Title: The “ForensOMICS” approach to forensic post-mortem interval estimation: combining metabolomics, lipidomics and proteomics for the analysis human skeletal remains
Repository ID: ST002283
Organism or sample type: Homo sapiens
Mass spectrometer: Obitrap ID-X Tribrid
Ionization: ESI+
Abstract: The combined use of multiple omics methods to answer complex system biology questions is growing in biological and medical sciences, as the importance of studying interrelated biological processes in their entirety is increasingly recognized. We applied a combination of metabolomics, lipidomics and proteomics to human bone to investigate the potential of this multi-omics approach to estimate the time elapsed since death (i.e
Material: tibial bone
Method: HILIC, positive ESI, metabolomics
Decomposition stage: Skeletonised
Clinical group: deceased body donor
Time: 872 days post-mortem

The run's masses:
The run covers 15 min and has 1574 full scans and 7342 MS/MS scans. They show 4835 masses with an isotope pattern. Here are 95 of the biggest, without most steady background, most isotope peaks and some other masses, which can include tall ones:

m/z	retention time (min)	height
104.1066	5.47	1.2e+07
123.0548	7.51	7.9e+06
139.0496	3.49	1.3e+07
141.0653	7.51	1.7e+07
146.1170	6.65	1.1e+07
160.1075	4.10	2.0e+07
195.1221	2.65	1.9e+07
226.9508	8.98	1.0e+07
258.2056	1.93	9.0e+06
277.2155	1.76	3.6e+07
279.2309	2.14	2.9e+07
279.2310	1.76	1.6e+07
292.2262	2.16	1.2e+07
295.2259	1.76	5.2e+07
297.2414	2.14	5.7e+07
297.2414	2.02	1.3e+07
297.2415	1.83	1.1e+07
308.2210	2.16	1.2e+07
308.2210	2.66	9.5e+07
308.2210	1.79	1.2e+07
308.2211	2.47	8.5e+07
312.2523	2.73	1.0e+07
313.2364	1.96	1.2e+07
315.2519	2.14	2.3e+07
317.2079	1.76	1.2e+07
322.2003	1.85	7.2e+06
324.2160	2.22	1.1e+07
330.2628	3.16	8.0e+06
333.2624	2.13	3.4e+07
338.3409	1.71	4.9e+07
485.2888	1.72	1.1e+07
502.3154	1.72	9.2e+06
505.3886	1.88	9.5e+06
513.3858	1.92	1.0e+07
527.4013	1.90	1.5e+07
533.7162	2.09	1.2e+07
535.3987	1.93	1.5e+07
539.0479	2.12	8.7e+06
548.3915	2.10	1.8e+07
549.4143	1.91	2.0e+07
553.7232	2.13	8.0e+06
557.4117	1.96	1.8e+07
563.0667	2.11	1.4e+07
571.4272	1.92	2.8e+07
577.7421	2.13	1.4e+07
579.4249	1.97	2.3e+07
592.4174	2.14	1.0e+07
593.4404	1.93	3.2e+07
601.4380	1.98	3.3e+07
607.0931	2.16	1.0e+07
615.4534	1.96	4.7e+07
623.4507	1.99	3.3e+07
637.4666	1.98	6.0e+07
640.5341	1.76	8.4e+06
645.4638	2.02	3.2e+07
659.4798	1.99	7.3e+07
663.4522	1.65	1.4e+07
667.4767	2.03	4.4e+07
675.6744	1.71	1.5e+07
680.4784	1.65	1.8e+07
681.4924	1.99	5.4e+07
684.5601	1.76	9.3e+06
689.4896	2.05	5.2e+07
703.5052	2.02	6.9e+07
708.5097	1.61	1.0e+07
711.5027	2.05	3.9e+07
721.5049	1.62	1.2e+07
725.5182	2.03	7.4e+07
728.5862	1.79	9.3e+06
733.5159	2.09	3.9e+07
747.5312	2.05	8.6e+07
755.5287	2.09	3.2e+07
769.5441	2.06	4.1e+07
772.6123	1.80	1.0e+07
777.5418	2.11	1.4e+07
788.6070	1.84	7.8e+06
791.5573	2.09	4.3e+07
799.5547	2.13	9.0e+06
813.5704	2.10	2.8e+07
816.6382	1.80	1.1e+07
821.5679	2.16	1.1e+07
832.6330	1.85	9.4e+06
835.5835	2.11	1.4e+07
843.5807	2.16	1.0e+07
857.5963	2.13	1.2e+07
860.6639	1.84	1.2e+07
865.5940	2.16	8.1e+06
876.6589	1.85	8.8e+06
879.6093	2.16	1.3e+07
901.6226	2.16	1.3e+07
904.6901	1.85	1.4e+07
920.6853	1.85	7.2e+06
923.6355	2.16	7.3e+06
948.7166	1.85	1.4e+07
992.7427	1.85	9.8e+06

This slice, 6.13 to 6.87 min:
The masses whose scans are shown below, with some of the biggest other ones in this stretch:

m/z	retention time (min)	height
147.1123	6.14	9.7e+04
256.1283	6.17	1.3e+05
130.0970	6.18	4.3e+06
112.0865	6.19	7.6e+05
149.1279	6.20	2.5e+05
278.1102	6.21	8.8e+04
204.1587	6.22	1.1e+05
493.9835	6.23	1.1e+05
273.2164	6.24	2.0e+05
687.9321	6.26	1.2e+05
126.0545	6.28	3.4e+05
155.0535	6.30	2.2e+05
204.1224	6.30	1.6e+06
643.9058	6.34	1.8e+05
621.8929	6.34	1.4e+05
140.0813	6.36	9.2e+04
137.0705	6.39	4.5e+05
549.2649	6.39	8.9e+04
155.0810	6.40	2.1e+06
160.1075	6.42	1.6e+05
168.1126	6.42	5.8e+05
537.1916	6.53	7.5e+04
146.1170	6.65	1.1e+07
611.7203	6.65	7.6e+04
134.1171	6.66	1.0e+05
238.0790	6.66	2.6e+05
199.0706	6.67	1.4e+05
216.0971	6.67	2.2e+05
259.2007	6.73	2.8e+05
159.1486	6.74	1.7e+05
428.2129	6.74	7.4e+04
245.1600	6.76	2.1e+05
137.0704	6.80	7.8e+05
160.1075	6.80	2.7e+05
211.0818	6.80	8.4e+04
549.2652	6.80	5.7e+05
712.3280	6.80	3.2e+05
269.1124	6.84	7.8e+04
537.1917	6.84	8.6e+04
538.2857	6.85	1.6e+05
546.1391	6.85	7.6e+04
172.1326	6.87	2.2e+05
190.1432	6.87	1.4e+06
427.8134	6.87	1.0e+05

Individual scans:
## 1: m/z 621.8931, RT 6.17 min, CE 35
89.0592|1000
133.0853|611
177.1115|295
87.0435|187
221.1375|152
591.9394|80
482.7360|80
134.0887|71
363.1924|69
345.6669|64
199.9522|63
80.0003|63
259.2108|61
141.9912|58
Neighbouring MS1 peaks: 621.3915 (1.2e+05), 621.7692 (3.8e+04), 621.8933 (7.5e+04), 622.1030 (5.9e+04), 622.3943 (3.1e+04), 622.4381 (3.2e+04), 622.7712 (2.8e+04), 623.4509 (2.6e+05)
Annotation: No confident match or formula. The spectrum may be mixed.

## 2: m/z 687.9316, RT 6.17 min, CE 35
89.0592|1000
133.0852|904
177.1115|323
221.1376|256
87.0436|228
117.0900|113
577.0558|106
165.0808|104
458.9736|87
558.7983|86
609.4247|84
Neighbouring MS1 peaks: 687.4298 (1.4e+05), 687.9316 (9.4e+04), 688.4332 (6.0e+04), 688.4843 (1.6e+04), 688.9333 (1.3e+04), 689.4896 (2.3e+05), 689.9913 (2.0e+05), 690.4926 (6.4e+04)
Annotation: Not annotated. The spectrum may be mixed.

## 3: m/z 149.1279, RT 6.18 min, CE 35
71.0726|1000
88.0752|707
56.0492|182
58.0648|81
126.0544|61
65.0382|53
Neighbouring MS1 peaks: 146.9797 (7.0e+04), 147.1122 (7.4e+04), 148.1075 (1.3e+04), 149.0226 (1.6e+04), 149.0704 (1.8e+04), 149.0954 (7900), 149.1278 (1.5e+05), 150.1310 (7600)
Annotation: Likely formula C6H16N2O2 ([M+H]+, ion C6H17N2O2+).
Candidates for C6H16N2O2 [M+H]+, with the chance of each:
- N,N,N',N'-tetramethylethane-1,2-diamine oxide, C[N+](C)([O-])CC[N+](C)(C)[O-] (in silico), p=19%
- N'-ethyl-N-methylpropane-1,3-diamine oxide, CC[NH+]([O-])CCC[NH+](C)[O-], p=8%
- N-ethyl-N-[2-[ethyl(hydroxy)amino]ethyl]hydroxylamine, CCN(O)CCN(O)CC, p=7%
- none of these, p=66%

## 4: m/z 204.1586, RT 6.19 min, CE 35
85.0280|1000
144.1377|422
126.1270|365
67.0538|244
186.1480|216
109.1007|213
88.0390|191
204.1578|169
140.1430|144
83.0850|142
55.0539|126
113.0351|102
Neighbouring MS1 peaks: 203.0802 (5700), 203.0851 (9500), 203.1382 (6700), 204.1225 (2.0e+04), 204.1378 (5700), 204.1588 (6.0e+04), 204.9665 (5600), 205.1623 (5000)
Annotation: Best ion formula, uncertain: C10H22NO3+. This spectrum alone may not be enough to confirm it.
Candidates for C10H21NO3 [M+H]+, with the chance of each:
- CCCCCCC(O)C(N)CC(=O)O (in silico), p=6%
- CCCCCC(O)CC(N)CC(=O)O (in silico), p=5%
- none of these, p=89%

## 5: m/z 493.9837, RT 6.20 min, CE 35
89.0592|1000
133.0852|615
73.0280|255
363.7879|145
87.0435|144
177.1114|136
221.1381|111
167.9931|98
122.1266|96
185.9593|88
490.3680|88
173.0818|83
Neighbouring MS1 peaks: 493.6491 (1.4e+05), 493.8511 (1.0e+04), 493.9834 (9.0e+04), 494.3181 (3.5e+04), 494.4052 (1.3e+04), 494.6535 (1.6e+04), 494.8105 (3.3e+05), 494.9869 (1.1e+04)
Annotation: No annotation. The spectrum may be mixed.

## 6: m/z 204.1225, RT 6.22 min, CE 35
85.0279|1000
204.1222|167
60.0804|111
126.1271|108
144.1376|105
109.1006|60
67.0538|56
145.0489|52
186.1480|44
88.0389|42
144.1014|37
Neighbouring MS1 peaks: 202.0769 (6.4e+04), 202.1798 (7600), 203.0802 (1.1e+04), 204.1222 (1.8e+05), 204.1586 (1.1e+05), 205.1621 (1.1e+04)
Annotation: The ion is C9H18NO4+. Class: Carboxylic acids and derivatives.

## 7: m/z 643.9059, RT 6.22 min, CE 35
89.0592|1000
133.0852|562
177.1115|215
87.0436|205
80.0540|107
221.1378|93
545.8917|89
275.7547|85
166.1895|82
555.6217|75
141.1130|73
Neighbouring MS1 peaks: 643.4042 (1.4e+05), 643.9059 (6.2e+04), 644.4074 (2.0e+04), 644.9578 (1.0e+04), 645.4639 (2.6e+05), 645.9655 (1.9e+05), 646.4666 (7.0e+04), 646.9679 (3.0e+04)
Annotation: No confident match or formula. The spectrum may be mixed.

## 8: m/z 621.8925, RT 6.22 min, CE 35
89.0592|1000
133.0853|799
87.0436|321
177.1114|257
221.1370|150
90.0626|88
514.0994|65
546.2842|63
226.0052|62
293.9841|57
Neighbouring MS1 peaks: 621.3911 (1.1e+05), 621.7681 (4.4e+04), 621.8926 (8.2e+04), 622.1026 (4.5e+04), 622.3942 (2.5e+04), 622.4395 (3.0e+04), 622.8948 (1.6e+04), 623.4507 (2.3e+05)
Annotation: Unknown. The spectrum may be mixed.

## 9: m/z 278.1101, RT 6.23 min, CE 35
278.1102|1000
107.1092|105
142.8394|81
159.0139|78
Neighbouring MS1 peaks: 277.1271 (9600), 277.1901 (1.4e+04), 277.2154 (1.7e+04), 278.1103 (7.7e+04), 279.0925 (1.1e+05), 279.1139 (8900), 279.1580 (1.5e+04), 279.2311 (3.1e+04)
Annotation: The ion is C11H17N3NaO4+. Another ion of the same compound would help confirm this.

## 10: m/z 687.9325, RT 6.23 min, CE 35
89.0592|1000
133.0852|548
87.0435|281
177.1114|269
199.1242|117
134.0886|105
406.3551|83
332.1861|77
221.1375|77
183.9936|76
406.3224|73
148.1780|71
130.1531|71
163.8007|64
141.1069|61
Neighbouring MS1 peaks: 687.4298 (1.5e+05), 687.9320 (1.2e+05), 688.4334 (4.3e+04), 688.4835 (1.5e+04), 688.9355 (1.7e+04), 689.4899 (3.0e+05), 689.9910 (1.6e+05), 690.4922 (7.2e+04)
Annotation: Not annotated. The spectrum may be mixed.

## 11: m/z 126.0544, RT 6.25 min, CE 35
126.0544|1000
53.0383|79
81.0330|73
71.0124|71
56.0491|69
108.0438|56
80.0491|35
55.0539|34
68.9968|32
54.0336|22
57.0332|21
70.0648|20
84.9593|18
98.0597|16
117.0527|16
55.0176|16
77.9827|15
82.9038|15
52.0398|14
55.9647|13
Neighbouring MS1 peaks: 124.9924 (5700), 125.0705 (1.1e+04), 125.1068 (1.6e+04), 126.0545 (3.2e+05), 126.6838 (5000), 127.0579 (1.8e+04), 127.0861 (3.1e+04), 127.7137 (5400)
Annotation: The ion is C6H8NO2+. May be an in-source fragment.

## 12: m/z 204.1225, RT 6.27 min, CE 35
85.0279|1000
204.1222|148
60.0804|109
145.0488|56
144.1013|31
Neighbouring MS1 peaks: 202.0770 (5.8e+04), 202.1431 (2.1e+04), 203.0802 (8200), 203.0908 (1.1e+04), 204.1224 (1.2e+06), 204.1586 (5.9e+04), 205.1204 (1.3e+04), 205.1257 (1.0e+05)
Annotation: [M+H]+ of Acetylcarnitine (C9H17NO4); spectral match. CC(=O)OC(CC(=O)[O-])C[N+](C)(C)C No standard was run, so an isomer is possible. Class: Lipids and lipid-like molecules / Fatty Acyls.

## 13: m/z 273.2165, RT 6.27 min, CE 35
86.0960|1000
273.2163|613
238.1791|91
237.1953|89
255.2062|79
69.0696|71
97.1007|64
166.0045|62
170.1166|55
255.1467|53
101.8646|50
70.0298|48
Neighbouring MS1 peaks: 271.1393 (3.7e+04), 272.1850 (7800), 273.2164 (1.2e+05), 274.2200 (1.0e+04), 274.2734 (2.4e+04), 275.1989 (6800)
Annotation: Likely formula C14H28N2O3 ([M+H]+, ion C14H29N2O3+). Class: Fatty Acyls.
Candidates for C14H28N2O3 [M+H]+, with the chance of each:
- NCCCCCNC(=O)CCCCCCCC(=O)O (in silico), p=20%
- none of these, p=80%

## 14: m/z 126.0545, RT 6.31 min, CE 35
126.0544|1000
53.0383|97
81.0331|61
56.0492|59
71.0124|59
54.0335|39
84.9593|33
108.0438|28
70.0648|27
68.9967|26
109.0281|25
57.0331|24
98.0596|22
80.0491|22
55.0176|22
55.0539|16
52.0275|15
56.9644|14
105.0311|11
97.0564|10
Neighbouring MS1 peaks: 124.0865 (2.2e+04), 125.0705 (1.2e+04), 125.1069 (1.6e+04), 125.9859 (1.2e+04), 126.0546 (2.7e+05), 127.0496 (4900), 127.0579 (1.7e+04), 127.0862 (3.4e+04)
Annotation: Likely formula C6H7NO2 ([M+H]+, ion C6H8NO2+).
Candidates for C6H7NO2 [M+H]+, with the chance of each:
- 2-methyl-4H-1,4-oxazepin-5-one, CC1=CNC(=O)C=CO1, p=6%
- Cc1occc(=O)c1N (in silico), p=4%
- Cc1c(N)occc1=O (in silico), p=3%
- none of these, p=87%

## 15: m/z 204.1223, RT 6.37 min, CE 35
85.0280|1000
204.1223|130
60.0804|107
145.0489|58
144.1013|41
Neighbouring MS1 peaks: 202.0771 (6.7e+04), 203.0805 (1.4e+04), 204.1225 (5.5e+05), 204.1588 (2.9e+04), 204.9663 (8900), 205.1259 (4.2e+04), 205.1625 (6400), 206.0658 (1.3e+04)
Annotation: Level 2: Acetylcarnitine | C9H17NO4 | [M+H]+ | CC(=O)OC(CC(=O)[O-])C[N+](C)(C)C. (Lipids and lipid-like molecules > Fatty Acyls)

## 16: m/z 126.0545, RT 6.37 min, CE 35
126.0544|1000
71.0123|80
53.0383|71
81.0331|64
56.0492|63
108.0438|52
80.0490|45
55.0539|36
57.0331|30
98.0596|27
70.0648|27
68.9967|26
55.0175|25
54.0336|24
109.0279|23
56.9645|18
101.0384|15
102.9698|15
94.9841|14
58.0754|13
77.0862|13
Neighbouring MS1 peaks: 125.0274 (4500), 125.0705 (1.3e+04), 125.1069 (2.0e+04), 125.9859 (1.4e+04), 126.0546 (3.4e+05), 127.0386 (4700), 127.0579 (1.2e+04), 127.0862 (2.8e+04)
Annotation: Likely formula C6H7NO2 ([M+H]+, ion C6H8NO2+).
Candidates for C6H7NO2 [M+H]+, with the chance of each:
- 2-methyl-4H-1,4-oxazepin-5-one, CC1=CNC(=O)C=CO1, p=6%
- Cc1occc(=O)c1N (in silico), p=4%
- Cc1c(N)occc1=O (in silico), p=3%
- none of these, p=87%

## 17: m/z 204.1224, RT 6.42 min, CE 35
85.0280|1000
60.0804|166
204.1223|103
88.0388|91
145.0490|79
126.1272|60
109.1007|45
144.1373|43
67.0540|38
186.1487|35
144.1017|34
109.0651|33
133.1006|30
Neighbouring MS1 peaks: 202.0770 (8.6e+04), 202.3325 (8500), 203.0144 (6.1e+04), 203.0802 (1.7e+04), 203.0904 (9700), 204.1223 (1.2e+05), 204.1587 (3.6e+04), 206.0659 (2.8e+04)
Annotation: The ion is C9H18NO4+. Class: Carboxylic acids and derivatives.

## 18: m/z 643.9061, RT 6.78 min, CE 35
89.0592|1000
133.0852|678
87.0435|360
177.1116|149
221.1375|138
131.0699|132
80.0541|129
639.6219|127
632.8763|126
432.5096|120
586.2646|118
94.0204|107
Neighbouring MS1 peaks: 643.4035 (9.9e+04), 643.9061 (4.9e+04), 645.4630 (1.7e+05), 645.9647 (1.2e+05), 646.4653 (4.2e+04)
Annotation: Unassigned. The spectrum may be mixed.

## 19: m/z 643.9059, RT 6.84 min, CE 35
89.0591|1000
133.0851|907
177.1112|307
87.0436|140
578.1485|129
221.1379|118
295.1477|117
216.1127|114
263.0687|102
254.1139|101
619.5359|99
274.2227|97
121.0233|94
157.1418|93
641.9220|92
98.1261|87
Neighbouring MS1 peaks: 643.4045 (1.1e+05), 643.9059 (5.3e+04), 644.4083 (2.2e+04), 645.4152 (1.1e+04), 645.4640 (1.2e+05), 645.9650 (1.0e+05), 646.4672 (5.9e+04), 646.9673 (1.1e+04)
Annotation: No annotation. The spectrum may be mixed.

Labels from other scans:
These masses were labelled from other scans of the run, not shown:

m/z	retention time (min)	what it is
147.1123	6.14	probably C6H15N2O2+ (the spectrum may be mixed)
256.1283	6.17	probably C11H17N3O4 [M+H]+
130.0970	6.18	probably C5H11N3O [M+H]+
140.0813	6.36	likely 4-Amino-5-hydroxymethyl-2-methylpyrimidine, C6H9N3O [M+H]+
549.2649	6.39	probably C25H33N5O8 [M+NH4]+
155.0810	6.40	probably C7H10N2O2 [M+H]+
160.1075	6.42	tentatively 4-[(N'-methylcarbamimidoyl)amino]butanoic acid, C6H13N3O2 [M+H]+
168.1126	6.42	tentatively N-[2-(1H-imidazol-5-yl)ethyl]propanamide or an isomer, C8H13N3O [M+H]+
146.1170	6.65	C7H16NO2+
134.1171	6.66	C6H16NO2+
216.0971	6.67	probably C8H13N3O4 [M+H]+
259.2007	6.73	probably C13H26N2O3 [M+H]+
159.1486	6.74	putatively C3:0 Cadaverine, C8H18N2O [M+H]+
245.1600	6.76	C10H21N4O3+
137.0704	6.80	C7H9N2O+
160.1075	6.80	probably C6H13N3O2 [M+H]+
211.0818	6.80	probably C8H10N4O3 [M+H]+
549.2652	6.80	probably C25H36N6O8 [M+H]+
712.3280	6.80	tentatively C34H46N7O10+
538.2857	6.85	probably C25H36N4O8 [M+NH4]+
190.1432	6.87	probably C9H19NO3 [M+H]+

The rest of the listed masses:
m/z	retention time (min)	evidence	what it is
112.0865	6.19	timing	probably [M+H-H2O]+ of the molecule that gives 130.0970 (C5H11N3O)
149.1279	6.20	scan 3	probably C6H16N2O2 [M+H]+
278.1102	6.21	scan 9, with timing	probably [M+Na]+ of the molecule that gives 256.1283 (C11H17N3O4)
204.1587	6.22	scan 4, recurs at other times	tentatively C10H22NO3+ (perhaps background, or a peak's tail)
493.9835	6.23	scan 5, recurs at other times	unknown (perhaps background, or a peak's tail)
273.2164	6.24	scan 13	probably C14H28N2O3 [M+H]+
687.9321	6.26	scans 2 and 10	unknown
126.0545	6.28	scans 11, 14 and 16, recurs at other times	probably C6H7NO2 [M+H]+ (perhaps background, or a peak's tail)
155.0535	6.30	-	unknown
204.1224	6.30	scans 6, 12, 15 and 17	putatively Acetylcarnitine, C9H17NO4 [M+H]+
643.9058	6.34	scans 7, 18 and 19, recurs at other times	unknown (perhaps background, or a peak's tail)
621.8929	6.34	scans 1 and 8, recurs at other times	unknown (perhaps background, or a peak's tail)
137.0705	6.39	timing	probably [M+H-H2O]+ of the molecule that gives 155.0810 (C7H10N2O2)
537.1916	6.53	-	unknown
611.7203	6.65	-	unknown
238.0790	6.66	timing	probably [M+Na]+ of the molecule that gives 216.0971 (C8H13N3O4)
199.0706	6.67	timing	probably [M+H-NH3]+ of the molecule that gives 216.0971 (C8H13N3O4)
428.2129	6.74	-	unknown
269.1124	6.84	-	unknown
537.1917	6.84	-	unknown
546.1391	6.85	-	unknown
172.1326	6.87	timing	probably [M+H-H2O]+ of the molecule that gives 190.1432 (C9H19NO3)
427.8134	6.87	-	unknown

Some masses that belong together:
- At 6.17 min, 2 masses probably come from one molecule, C11H17N3O4: 256.1283 [M+H]+ and 278.1102 [M+Na]+.
- At 6.18 min, 2 masses probably come from one molecule, C5H11N3O: 130.0970 [M+H]+ and 112.0865 [M+H-H2O]+.
- At 6.40 min, 2 masses probably come from one molecule, C7H10N2O2: 155.0810 [M+H]+ and 137.0705 [M+H-H2O]+.
- At 6.67 min, 3 masses probably come from one molecule, C8H13N3O4: 216.0971 [M+H]+, 238.0790 [M+Na]+ and 199.0706 [M+H-NH3]+.
- At 6.87 min, 2 masses probably come from one molecule, C9H19NO3: 190.1432 [M+H]+ and 172.1326 [M+H-H2O]+.